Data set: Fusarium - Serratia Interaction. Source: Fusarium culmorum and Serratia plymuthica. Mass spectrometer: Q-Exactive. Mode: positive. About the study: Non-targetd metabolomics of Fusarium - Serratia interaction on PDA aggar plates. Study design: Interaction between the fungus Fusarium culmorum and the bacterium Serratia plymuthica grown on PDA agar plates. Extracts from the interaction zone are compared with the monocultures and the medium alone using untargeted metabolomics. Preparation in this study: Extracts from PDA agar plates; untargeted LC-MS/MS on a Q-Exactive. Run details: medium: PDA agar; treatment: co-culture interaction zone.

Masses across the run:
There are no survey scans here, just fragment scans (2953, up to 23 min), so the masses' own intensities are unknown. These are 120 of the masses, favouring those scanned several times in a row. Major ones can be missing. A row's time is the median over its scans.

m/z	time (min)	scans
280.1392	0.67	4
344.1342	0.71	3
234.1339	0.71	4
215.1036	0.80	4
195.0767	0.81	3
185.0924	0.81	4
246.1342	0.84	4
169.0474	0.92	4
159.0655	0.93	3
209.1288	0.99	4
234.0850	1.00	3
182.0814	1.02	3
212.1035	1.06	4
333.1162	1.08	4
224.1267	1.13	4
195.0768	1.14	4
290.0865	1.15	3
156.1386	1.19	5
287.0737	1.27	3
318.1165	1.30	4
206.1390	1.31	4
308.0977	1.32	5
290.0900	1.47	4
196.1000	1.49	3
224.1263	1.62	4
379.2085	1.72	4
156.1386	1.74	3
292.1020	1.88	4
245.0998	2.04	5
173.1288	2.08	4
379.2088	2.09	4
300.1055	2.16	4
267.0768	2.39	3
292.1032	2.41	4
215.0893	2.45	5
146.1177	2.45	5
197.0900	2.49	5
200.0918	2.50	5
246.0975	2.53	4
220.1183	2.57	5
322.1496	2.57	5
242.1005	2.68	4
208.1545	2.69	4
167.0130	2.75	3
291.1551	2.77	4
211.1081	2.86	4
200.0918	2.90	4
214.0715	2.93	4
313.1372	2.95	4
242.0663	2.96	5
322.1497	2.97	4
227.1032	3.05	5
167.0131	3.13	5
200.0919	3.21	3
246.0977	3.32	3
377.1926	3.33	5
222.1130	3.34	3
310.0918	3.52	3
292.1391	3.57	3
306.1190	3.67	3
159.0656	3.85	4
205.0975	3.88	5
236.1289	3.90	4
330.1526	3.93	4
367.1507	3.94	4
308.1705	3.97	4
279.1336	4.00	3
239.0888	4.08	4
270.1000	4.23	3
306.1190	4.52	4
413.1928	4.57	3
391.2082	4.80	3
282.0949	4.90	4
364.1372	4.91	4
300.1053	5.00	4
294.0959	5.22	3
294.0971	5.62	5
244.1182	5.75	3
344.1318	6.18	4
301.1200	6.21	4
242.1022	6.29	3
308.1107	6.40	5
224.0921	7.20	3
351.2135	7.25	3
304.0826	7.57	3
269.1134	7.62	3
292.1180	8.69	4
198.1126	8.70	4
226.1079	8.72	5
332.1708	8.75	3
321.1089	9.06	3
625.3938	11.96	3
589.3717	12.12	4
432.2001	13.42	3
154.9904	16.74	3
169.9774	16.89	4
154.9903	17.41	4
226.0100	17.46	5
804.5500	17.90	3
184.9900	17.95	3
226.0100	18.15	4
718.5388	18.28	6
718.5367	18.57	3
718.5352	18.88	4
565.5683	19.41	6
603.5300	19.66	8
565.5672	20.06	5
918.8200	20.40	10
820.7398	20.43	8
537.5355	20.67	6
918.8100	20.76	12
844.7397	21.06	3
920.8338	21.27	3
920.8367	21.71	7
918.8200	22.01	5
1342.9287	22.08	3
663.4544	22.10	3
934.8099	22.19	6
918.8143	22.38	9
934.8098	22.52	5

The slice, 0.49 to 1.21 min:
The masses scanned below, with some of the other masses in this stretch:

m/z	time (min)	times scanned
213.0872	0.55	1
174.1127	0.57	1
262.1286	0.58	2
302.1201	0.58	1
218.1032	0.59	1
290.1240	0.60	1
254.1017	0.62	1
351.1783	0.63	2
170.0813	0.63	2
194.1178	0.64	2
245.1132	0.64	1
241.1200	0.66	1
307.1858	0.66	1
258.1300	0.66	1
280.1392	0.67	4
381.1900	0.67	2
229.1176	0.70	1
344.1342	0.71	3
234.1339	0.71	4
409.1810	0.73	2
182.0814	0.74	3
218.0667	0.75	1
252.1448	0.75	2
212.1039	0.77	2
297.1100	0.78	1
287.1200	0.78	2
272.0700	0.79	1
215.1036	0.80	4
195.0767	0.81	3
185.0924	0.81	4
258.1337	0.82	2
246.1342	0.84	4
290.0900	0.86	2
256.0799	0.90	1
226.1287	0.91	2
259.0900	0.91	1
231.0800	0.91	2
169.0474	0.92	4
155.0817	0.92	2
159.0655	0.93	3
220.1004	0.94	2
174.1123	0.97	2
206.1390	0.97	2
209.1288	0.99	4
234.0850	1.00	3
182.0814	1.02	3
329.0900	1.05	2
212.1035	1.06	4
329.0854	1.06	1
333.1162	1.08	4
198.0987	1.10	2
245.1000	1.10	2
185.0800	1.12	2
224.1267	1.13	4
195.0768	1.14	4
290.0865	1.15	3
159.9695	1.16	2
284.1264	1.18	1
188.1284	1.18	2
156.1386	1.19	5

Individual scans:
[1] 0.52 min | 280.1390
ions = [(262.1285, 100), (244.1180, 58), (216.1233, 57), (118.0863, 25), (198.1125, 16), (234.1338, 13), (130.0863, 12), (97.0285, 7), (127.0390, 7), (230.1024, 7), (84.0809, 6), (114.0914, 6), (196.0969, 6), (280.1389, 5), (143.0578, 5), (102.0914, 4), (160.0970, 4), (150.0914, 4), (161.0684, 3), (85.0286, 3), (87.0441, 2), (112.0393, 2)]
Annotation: Level 3: related to the [M+H]+ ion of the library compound, CC(C)CC(NC(C=O)C(O)C(O)C(O)CO)C(=O)O, with -CH2 (-14.0157 Da). (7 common, 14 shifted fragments) So [M+H]+ of C11H21NO7. Likely change: one CH2 fewer (demethylated form or lower homolog). The formula is firmer than the structure.
Fragment ions:
- 280.1389: C11H22NO7+ precursor
- 262.1285: C11H20NO6+ (loss of H2O)
- 244.1180: C11H18NO5+ (loss of 2 H2O)
- 234.1338: C10H20NO5+ (loss of CH2O2)
- 216.1233: C10H18NO4+ (loss of CH2O2 + H2O)
- 198.1125: C10H16NO3+
- 196.0969: C10H14NO3+
- 160.0970: C7H14NO3+ (loss of C4H8O4)
- 150.0914: C9H12NO+
- 127.0390: C6H7O3+
- 118.0863: C5H12NO2+ (loss of C6H10O5)
- 114.0914: C6H12NO+ (loss of C5H10O6)
- 97.0285: C5H5O2+
- 85.0286: C4H5O2+ (loss of C7H17NO5)

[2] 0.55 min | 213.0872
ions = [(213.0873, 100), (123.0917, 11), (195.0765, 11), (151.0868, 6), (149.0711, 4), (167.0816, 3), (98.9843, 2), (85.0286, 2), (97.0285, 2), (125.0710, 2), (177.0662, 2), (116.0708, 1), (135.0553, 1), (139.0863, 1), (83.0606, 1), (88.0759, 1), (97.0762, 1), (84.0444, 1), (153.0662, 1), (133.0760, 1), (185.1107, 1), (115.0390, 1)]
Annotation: C9H13N2O4+; most likely C9H12N2O4 as [M+H]+. No structure assigned.
Fragment ions:
- 213.0873: C9H13N2O4+ precursor
- 195.0765: C9H11N2O3+ (loss of H2O)
- 177.0662: C9H9N2O2+ (loss of 2 H2O)
- 167.0816: C8H11N2O2+ (loss of CH2O2)
- 153.0662: C7H9N2O2+ (loss of C2H4O2)
- 151.0868: C8H11N2O+ (loss of CH2O3)
- 149.0711: C8H9N2O+ (loss of CH2O2 + H2O)
- 139.0863: C7H11N2O+ (loss of C2H2O3)
- 135.0553: C7H7N2O+ (loss of C2H6O3)
- 133.0760: C8H9N2+ (loss of CH4O4)
- 125.0710: C6H9N2O+ (loss of C3H4O3)
- 123.0917: C7H11N2+ (loss of C2H2O4)
- 116.0708: C5H10NO2+ (loss of C4H3NO2)
- 115.0390: C5H7O3+ (loss of C4H6N2O)
- 97.0762: C5H9N2+ (loss of C4H4O4)
- 97.0285: C5H5O2+ (loss of C4H8N2O2)
- 88.0759: C4H10NO+ (loss of C5H3NO3)
- 85.0286: C4H5O2+ (loss of C5H8N2O2)
- 84.0444: C4H6NO+ (loss of C5H7NO3)
- 83.0606: C4H7N2+ (loss of C5H6O4)

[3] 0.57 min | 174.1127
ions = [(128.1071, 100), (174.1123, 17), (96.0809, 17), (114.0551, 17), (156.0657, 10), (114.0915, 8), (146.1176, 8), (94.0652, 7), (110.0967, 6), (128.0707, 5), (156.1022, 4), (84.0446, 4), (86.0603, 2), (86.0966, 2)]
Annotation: Composition C8H16NO3+; not identified further. Likely class: Carboxylic acids and derivatives.
Fragment ions:
- 174.1123: C8H16NO3+ precursor
- 156.1022: C8H14NO2+ (loss of H2O)
- 146.1176: C7H16NO2+ (loss of CO)
- 128.1071: C7H14NO+ (loss of CH2O2)
- 128.0707: C6H10NO2+ (loss of C2H6O)
- 114.0915: C6H12NO+ (loss of C2H4O2)
- 114.0551: C5H8NO2+ (loss of C3H8O)
- 110.0967: C7H12N+ (loss of CH2O2 + H2O)
- 96.0809: C6H10N+ (loss of C2H6O3)
- 94.0652: C6H8N+

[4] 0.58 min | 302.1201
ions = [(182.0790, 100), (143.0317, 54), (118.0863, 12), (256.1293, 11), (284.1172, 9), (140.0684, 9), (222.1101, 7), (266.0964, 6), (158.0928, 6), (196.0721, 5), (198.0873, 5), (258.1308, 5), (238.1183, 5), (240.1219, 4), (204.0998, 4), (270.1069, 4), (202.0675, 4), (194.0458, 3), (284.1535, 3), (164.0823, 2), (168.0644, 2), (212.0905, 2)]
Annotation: Level 3: C11H21NO7 | [M+Na]+ | CC(C)C(NC(C=O)C(O)C(O)C(O)CO)C(=O)O or isomer.
Fragment ions:
- 258.1308: C10H21NNaO5+ (loss of CO2)
- 240.1219: C10H19NNaO4+ (loss of CH2O3)
- 222.1101: C10H17NNaO3+ (loss of CH4O4)
- 212.0905: C8H15NNaO4+ (loss of C3H6O3)
- 182.0790: C7H13NNaO3+ (loss of C4H8O4)
- 143.0317: C4H8NaO4+ (loss of C7H13NO3)

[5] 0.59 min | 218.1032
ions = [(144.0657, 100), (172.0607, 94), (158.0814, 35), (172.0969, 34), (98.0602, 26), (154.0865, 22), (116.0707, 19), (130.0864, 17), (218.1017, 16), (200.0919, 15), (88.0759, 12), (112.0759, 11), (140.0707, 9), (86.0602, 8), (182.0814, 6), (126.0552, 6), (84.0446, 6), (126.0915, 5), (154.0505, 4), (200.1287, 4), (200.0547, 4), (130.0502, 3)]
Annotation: C9H16NO5+; most likely C9H15NO5 as [M+H]+. No structure assigned. Likely class: Carboxylic acids and derivatives.
Possible structures for C9H15NO5 [M+H]+ (probability):
- CCC(C(=O)O)N1CC(O)CC1C(=O)O: 16%
- CC(O)C(C(=O)O)N1CCCC1C(=O)O (in silico): 4%
- something else: 80%
Fragment ions:
- 218.1017: C9H16NO5+ precursor
- 200.0919: C9H14NO4+ (loss of H2O)
- 182.0814: C9H12NO3+ (loss of 2 H2O)
- 172.0969: C8H14NO3+ (loss of CH2O2)
- 172.0607: C7H10NO4+ (loss of C2H6O)
- 158.0814: C7H12NO3+ (loss of C2H4O2)
- 154.0865: C8H12NO2+ (loss of CH2O2 + H2O)
- 154.0505: C7H8NO3+
- 144.0657: C6H10NO3+ (loss of C3H6O2)
- 140.0707: C7H10NO2+ (loss of C2H6O3)
- 130.0864: C6H12NO2+ (loss of C3H4O3)
- 126.0915: C7H12NO+ (loss of C2H4O4)
- 126.0552: C6H8NO2+ (loss of C3H8O3)
- 116.0707: C5H10NO2+ (loss of C4H6O3)
- 112.0759: C6H10NO+ (loss of C3H6O4)
- 98.0602: C5H8NO+ (loss of C4H8O4)
- 88.0759: C4H10NO+ (loss of C5H6O4)
- 86.0602: C4H8NO+ (loss of C5H8O4)
- 84.0446: C4H6NO+ (loss of C5H10O4)

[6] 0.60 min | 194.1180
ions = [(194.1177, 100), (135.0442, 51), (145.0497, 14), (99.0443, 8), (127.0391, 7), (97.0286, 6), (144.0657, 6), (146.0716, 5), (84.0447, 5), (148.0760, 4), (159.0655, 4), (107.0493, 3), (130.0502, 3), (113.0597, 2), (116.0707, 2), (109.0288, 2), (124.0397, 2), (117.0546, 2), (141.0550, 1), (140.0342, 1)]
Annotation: Composition C11H16NO2+; not identified further.
Fragment ions:
- 194.1177: C11H16NO2+ precursor
- 148.0760: C9H10NO+ (loss of C2H6O)
- 135.0442: C8H7O2+ (loss of C3H9N)
- 107.0493: C7H7O+ (loss of C4H9NO)
- 99.0443: C5H7O2+ (loss of C6H9N)
- 97.0286: C5H5O2+ (loss of C6H11N)
- 84.0447: C4H6NO+ (loss of C7H10O)

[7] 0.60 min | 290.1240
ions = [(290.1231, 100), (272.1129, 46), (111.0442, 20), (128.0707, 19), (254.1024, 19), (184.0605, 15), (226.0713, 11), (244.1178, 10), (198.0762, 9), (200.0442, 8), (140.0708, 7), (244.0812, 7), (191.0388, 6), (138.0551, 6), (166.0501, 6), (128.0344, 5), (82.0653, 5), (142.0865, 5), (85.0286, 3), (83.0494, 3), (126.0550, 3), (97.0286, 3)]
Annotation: Composition C12H20NO7+; not identified further.
Fragment ions:
- 290.1231: C12H20NO7+ precursor
- 272.1129: C12H18NO6+ (loss of H2O)
- 254.1024: C12H16NO5+ (loss of 2 H2O)
- 244.1178: C11H18NO5+ (loss of CH2O2)
- 244.0812: C10H14NO6+ (loss of C2H6O)
- 226.0713: C10H12NO5+
- 198.0762: C9H12NO4+ (loss of C3H8O3)
- 184.0605: C8H10NO4+ (loss of C4H10O3)
- 142.0865: C7H12NO2+ (loss of C5H8O5)
- 140.0708: C7H10NO2+ (loss of C5H10O5)
- 138.0551: C7H8NO2+ (loss of C5H12O5)
- 128.0707: C6H10NO2+ (loss of C6H10O5)
- 128.0344: C5H6NO3+ (loss of C7H14O4)
- 126.0550: C6H8NO2+ (loss of C6H12O5)
- 111.0442: C6H7O2+ (loss of C6H13NO5)
- 97.0286: C5H5O2+ (loss of C7H15NO5)
- 85.0286: C4H5O2+
- 83.0494: C5H7O+
- 82.0653: C5H8N+

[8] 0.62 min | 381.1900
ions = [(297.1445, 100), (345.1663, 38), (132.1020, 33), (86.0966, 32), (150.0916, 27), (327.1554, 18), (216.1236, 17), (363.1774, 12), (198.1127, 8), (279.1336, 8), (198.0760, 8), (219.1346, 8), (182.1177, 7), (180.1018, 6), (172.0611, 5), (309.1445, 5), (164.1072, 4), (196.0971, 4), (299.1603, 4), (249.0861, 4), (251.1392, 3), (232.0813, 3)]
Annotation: C15H29N2O9+; most likely C15H28N2O9 as [M+H]+. No structure assigned. Likely class: Carboxylic acids and derivatives.
Fragment ions:
- 363.1774: C15H27N2O8+ (loss of H2O)
- 345.1663: C15H25N2O7+ (loss of 2 H2O)
- 327.1554: C15H23N2O6+ (loss of 3 H2O)
- 309.1445: C15H21N2O5+
- 297.1445: C14H21N2O5+
- 279.1336: C14H19N2O4+
- 219.1346: C9H19N2O4+ (loss of C6H10O5)
- 216.1236: C10H18NO4+ (loss of C5H11NO5)
- 198.1127: C10H16NO3+ (loss of C5H13NO6)
- 198.0760: C9H12NO4+
- 196.0971: C10H14NO3+
- 182.1177: C10H16NO2+ (loss of C5H13NO7)
- 180.1018: C10H14NO2+
- 172.0611: C7H10NO4+
- 164.1072: C10H14NO+
- 150.0916: C9H12NO+
- 132.1020: C6H14NO2+
- 86.0966: C5H12N+

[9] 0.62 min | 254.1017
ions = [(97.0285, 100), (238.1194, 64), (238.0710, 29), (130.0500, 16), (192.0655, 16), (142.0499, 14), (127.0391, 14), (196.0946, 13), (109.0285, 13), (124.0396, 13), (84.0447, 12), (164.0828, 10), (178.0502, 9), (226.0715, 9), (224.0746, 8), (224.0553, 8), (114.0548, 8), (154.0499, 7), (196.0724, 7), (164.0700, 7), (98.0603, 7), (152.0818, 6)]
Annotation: Best ion formula, uncertain: C12H16NO5+.
Fragment ions:
- 238.0710: C11H12NO5+ (loss of CH4)
- 226.0715: C10H12NO5+ (loss of C2H4)
- 224.0553: C10H10NO5+ (loss of C2H6)
- 192.0655: C10H10NO3+ (loss of C2H6O2)
- 178.0502: C9H8NO3+ (loss of C3H8O2)
- 164.0700: C9H10NO2+ (loss of C3H6O3)
- 154.0499: C7H8NO3+ (loss of C5H8O2)
- 142.0499: C6H8NO3+ (loss of C6H8O2)
- 130.0500: C5H8NO3+ (loss of C7H8O2)
- 127.0391: C6H7O3+ (loss of C6H9NO2)
- 124.0396: C6H6NO2+ (loss of C6H10O3)
- 114.0548: C5H8NO2+ (loss of C7H8O3)
- 109.0285: C6H5O2+ (loss of C6H11NO3)
- 98.0603: C5H8NO+ (loss of C7H8O4)
- 97.0285: C5H5O2+ (loss of C7H11NO3)
- 84.0447: C4H6NO+ (loss of C8H10O4)

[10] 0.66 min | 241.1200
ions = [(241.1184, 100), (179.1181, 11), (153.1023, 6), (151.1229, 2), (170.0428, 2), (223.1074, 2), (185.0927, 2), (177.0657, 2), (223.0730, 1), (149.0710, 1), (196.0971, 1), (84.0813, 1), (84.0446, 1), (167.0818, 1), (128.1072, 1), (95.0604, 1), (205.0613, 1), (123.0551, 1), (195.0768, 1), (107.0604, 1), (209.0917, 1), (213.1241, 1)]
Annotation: C11H17N2O4+; most likely C11H16N2O4 as [M+H]+. No structure assigned.
Fragment ions:
- 241.1184: C11H17N2O4+ precursor
- 223.1074: C11H15N2O3+ (loss of H2O)
- 213.1241: C10H17N2O3+ (loss of CO)
- 209.0917: C10H13N2O3+ (loss of CH4O)
- 196.0971: C10H14NO3+ (loss of CH3NO)
- 195.0768: C9H11N2O3+ (loss of C2H6O)
- 185.0927: C8H13N2O3+ (loss of C3H4O)
- 179.1181: C10H15N2O+ (loss of CH2O3)
- 177.0657: C9H9N2O2+
- 167.0818: C8H11N2O2+ (loss of C3H6O2)
- 153.1023: C8H13N2O+ (loss of C3H4O3)
- 151.1229: C9H15N2+ (loss of C2H2O4)
- 149.0710: C8H9N2O+ (loss of C3H8O3)
- 128.1072: C7H14NO+ (loss of C4H3NO3)
- 123.0551: C6H7N2O+ (loss of C5H10O3)
- 107.0604: C6H7N2+ (loss of C5H10O4)
- 95.0604: C5H7N2+ (loss of C6H10O4)
- 84.0813: C5H10N+ (loss of C6H7NO4)
- 84.0446: C4H6NO+ (loss of C7H11NO3)

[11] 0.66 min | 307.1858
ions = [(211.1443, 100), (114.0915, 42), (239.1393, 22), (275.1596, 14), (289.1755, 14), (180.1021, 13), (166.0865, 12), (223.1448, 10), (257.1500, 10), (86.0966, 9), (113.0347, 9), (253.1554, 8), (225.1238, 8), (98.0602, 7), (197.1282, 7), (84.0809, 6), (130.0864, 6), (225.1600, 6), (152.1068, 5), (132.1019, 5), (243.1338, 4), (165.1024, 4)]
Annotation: C13H27N2O6+; most likely C13H26N2O6 as [M+H]+. No structure assigned. A better scan would help confirm this.
Possible structures for C13H26N2O6 [M+H]+ (probability):
- CC(=O)NCCCCCNCC(=O)C(O)C(O)C(O)CO (in silico): 14%
- something else: 86%
Fragment ions:
- 289.1755: C13H25N2O5+ (loss of H2O)
- 275.1596: C12H23N2O5+ (loss of CH4O)
- 257.1500: C12H21N2O4+
- 253.1554: C13H21N2O3+ (loss of 3 H2O)
- 243.1338: C11H19N2O4+
- 239.1393: C12H19N2O3+
- 225.1600: C12H21N2O2+
- 225.1238: C11H17N2O3+
- 223.1448: C12H19N2O2+
- 211.1443: C11H19N2O2+
- 197.1282: C10H17N2O2+
- 180.1021: C10H14NO2+
- 166.0865: C9H12NO2+
- 165.1024: C9H13N2O+
- 152.1068: C9H14NO+
- 132.1019: C6H14NO2+ (loss of C7H13NO4)
- 130.0864: C6H12NO2+ (loss of C7H15NO4)
- 114.0915: C6H12NO+ (loss of C7H15NO5)
- 113.0347: C4H5N2O2+
- 98.0602: C5H8NO+
- 86.0966: C5H12N+
- 84.0809: C5H10N+

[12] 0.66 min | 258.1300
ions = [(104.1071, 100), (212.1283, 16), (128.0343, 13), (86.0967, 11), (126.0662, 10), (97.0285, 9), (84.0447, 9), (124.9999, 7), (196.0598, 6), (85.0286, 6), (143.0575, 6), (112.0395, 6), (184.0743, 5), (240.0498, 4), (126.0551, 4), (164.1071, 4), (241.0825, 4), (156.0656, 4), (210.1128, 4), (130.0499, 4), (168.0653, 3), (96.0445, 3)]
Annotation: Small ions: 104.1071 C5H14NO+, 86.0967 C5H12N+. Formula: undetermined. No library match.

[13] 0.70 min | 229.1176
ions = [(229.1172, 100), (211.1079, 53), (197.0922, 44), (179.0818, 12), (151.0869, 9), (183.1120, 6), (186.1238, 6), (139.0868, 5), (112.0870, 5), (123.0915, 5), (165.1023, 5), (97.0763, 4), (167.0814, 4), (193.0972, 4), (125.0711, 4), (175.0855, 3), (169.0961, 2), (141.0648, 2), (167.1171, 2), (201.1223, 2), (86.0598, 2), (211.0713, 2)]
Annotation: C10H17N2O4+; most likely C10H16N2O4 as [M+H]+. No structure assigned.
Fragment ions:
- 229.1172: C10H17N2O4+ precursor
- 211.1079: C10H15N2O3+ (loss of H2O)
- 197.0922: C9H13N2O3+ (loss of CH4O)
- 193.0972: C10H13N2O2+ (loss of 2 H2O)
- 183.1120: C9H15N2O2+ (loss of CH2O2)
- 179.0818: C9H11N2O2+
- 167.0814: C8H11N2O2+ (loss of C2H6O2)
- 165.1023: C9H13N2O+ (loss of CH2O2 + H2O)
- 151.0869: C8H11N2O+ (loss of C2H6O3)
- 139.0868: C7H11N2O+ (loss of C3H6O3)
- 125.0711: C6H9N2O+ (loss of C4H8O3)
- 123.0915: C7H11N2+ (loss of C3H6O4)
- 97.0763: C5H9N2+ (loss of C5H8O4)

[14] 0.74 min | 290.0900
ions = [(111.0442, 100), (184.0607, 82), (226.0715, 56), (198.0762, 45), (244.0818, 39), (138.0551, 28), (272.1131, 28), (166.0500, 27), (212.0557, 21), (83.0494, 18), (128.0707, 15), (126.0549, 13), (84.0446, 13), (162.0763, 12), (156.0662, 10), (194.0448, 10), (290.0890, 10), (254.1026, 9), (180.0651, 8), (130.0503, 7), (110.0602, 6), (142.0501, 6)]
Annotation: Best ion formula, uncertain: C11H16NO8+.
Fragment ions:
- 290.0890: C11H16NO8+ precursor
- 244.0818: C10H14NO6+ (loss of CH2O2)
- 226.0715: C10H12NO5+ (loss of CH2O2 + H2O)
- 212.0557: C9H10NO5+ (loss of C2H6O3)
- 198.0762: C9H12NO4+ (loss of C2H4O4)
- 194.0448: C9H8NO4+
- 184.0607: C8H10NO4+ (loss of C3H6O4)
- 180.0651: C9H10NO3+ (loss of C2H6O5)
- 166.0500: C8H8NO3+ (loss of C3H8O5)
- 162.0763: C6H12NO4+ (loss of C5H4O4)
- 156.0662: C7H10NO3+ (loss of C4H6O5)
- 142.0501: C6H8NO3+ (loss of C5H8O5)
- 138.0551: C7H8NO2+ (loss of C4H8O6)
- 130.0503: C5H8NO3+ (loss of C6H8O5)
- 128.0707: C6H10NO2+ (loss of C5H6O6)
- 126.0549: C6H8NO2+ (loss of C5H8O6)
- 111.0442: C6H7O2+ (loss of C5H9NO6)
- 110.0602: C6H8NO+ (loss of C5H8O7)
- 84.0446: C4H6NO+
- 83.0494: C5H7O+

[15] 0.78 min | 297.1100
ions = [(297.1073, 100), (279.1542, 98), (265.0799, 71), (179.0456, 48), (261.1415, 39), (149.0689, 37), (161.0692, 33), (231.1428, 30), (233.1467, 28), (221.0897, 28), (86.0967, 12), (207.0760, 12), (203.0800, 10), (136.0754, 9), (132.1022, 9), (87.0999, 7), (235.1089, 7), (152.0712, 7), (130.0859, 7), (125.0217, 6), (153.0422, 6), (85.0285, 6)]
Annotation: Small ions: 152.0712 C8H10NO2+, 86.0967 C5H12N+, 85.0285 C4H5O2+. Formula: undetermined. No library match.

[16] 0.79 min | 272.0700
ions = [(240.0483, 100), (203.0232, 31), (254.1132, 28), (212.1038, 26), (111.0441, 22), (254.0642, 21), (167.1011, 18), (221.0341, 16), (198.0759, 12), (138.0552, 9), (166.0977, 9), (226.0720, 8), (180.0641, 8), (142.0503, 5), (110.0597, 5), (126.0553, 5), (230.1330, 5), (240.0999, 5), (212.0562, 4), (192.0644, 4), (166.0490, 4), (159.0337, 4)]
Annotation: Small ions: 142.0503 C6H8NO3+, 138.0552 C7H8NO2+, 126.0553 C6H8NO2+. Formula: undetermined. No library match.

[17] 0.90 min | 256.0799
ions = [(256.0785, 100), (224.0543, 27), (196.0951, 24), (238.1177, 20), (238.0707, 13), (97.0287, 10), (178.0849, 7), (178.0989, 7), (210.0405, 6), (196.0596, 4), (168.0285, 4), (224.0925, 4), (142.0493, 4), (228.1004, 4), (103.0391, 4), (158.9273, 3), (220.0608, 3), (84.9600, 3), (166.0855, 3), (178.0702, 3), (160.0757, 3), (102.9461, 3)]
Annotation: Best ion formula, uncertain: C9H15NNaO6+. Another ion of the same compound would help confirm this.
Fragment ions:
- 256.0785: C9H15NNaO6+ precursor
- 224.0543: C8H11NNaO5+ (loss of CH4O)
- 196.0596: C9H10NO4+
- 178.0849: C8H13NNaO2+ (loss of CH2O4)
- 178.0702: C6H12NO5+ (loss of C3H3NaO)
- 168.0285: C7H6NO4+
- 142.0493: C6H8NO3+ (loss of C3H7NaO3)
- 103.0391: C4H7O3+ (loss of C5H8NNaO3)
- 97.0287: C5H5O2+ (loss of C4H10NNaO4)

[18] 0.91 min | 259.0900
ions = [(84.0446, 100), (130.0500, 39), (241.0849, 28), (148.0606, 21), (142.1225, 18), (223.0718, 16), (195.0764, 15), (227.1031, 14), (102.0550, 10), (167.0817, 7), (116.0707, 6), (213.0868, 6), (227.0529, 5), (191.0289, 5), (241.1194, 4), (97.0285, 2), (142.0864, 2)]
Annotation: Best ion formula, uncertain: C10H15N2O6+.
Possible structures (probability):
- .gamma.-Glutamyl-L-glutamic Acid, NC(CCC(=O)NC(CCC(=O)O)C(=O)O)C(=O)O as [M+H-H2O]+: 18%
- O=C(O)CCC1N=C(O)C(CCC(=O)O)N=C1O as [M+H]+: 12%
- PyroGlu-Glu, O=C(O)CCC(NC(=O)C1CCC(=O)N1)C(=O)O as [M+H]+: 7%
- something else: 63%
Fragment ions:
- 223.0718: C10H11N2O4+ (loss of 2 H2O)
- 213.0868: C9H13N2O4+ (loss of CH2O2)
- 195.0764: C9H11N2O3+ (loss of CH2O2 + H2O)
- 167.0817: C8H11N2O2+ (loss of C2H4O4)
- 148.0606: C5H10NO4+ (loss of C5H5NO2)
- 130.0500: C5H8NO3+ (loss of C5H7NO3)
- 116.0707: C5H10NO2+ (loss of C5H5NO4)
- 102.0550: C4H8NO2+ (loss of C6H7NO4)
- 84.0446: C4H6NO+ (loss of C6H9NO5)

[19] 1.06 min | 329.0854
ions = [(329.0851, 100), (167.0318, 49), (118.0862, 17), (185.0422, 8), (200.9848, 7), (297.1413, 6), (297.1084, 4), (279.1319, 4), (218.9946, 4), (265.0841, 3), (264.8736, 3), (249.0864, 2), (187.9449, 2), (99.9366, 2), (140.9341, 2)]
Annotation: C12H18NaO9+; most likely C12H18O9 as [M+Na]+. No structure assigned. A better scan would help confirm this.
Possible structures for C12H18O9 [M+Na]+ (probability):
- Penicitriketo, CC(=O)C1(O)C=C(OC2OC(CO)C(O)C(O)C2O)CO1: 9%
- CC1OC(CO)=C(OC2OC(CO)C(O)C(O)C2O)C1=O: 5%
- CC1=C(OC2OC(CO)C(O)C(O)C2O)C(=O)C(O)CO1 (in silico): 4%
- something else: 82%
Fragment ions:
- 329.0851: C12H18NaO9+ precursor
- 185.0422: C6H10NaO5+ (loss of C6H8O4)
- 167.0318: C6H8NaO4+ (loss of C6H10O5)

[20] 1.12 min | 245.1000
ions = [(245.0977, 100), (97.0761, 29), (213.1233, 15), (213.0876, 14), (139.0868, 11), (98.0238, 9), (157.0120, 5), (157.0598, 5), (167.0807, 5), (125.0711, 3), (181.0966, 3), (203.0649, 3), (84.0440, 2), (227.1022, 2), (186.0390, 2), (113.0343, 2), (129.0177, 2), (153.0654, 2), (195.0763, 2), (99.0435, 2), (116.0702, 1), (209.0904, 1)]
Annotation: Small ions: 116.0702 C5H10NO2+, 113.0343 C4H5N2O2+, 98.0238 C4H4NO2+, 97.0761 C5H9N2+, 84.0440 C4H6NO+. Formula: undetermined. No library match.

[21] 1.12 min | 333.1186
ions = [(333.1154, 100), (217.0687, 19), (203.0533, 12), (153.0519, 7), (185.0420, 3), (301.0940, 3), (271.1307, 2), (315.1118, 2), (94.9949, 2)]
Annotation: Best ion formula, uncertain: C12H22NaO9+.
Fragment ions:
- 333.1154: C12H22NaO9+ precursor
- 217.0687: C7H14NaO6+ (loss of C5H8O3)
- 203.0533: C6H12NaO6+ (loss of C6H10O3)
- 185.0420: C6H10NaO5+ (loss of C6H12O4)
- 153.0519: C6H10NaO3+ (loss of C6H12O6)

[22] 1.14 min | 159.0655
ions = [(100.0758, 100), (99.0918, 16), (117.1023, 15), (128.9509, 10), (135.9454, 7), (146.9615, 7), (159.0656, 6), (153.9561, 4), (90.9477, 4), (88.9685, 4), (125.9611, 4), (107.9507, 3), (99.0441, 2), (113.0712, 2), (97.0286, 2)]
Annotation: C7H11O4+; most likely C7H10O4 as [M+H]+. No structure assigned. Some main peaks are unassigned, so the spectrum may be mixed.

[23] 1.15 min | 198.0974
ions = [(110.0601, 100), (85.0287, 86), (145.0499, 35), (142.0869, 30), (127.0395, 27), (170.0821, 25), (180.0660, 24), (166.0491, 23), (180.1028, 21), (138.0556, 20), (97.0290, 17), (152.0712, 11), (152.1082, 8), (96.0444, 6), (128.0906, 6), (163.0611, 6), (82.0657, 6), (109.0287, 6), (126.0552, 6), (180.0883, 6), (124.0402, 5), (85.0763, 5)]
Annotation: Composition C6H16NO6+; not identified further.

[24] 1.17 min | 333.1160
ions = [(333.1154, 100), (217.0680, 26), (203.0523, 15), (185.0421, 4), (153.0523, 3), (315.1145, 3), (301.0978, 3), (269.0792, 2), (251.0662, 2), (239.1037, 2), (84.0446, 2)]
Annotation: Best ion formula, uncertain: C12H22NaO9+.
Fragment ions:
- 333.1154: C12H22NaO9+ precursor
- 217.0680: C7H14NaO6+ (loss of C5H8O3)
- 203.0523: C6H12NaO6+ (loss of C6H10O3)
- 185.0421: C6H10NaO5+ (loss of C6H12O4)
- 153.0523: C6H10NaO3+ (loss of C6H12O6)

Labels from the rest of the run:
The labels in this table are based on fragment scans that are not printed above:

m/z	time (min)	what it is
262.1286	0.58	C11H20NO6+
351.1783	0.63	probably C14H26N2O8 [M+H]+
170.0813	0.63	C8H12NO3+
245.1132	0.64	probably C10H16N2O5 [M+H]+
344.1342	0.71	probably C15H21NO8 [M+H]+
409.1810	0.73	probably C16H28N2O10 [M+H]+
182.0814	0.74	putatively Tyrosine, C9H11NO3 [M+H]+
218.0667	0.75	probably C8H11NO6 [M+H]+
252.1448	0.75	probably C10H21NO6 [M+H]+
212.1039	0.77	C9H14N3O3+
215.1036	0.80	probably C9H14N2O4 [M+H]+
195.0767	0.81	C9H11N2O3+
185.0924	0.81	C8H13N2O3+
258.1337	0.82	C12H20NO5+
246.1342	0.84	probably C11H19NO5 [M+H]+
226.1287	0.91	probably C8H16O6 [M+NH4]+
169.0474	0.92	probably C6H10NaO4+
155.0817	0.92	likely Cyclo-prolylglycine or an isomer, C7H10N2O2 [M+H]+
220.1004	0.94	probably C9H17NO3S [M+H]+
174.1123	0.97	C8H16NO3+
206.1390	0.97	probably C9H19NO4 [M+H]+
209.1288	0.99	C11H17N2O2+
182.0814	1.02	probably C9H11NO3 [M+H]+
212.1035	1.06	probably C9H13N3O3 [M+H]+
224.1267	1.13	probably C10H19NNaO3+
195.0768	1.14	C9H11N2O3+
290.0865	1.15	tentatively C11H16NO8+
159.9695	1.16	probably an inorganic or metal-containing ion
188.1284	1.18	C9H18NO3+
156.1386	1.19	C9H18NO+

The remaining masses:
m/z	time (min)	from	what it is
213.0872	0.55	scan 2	probably C9H12N2O4 [M+H]+
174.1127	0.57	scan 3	C8H16NO3+
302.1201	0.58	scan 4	tentatively CC(C)C(NC(C=O)C(O)C(O)C(O)CO)C(=O)O or an isomer, C11H21NO7 [M+Na]+
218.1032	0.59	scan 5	probably C9H15NO5 [M+H]+
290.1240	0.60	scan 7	C12H20NO7+
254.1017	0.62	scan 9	tentatively C12H16NO5+
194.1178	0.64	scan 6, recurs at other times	C11H16NO2+ (perhaps background, or a peak's tail)
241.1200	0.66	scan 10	probably C11H16N2O4 [M+H]+
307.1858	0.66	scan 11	probably C13H26N2O6 [M+H]+
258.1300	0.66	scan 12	unknown
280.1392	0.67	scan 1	probably C11H21NO7 [M+H]+
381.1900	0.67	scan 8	probably C15H28N2O9 [M+H]+
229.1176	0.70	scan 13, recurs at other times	probably C10H16N2O4 [M+H]+ (perhaps background, or a peak's tail)
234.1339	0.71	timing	probably [M+H-H2O]+ of the molecule that gives 252.1448 (C10H21NO6)
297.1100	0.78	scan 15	unknown
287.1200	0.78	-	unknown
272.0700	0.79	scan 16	unknown
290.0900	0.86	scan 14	tentatively C11H16NO8+
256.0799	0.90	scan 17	tentatively C9H15NNaO6+
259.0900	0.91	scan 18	tentatively C10H15N2O6+
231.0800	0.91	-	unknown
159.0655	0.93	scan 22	probably C7H10O4 [M+H]+ (the spectrum may be mixed)
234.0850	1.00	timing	probably [M+Na]+ of the molecule that gives 212.1035 (C9H13N3O3)
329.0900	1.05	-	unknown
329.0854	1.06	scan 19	probably C12H18O9 [M+Na]+
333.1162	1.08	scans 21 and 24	tentatively C12H22NaO9+
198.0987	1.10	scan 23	probably C6H16NO6+
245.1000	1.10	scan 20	unknown
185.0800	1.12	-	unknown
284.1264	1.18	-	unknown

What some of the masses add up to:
- At 0.75 min, 2 masses probably come from one molecule, C10H21NO6: 252.1448 [M+H]+ and 234.1339 [M+H-H2O]+.
- At 1.06 min, 2 masses probably come from one molecule, C9H13N3O3: 212.1035 [M+H]+ and 234.0850 [M+Na]+.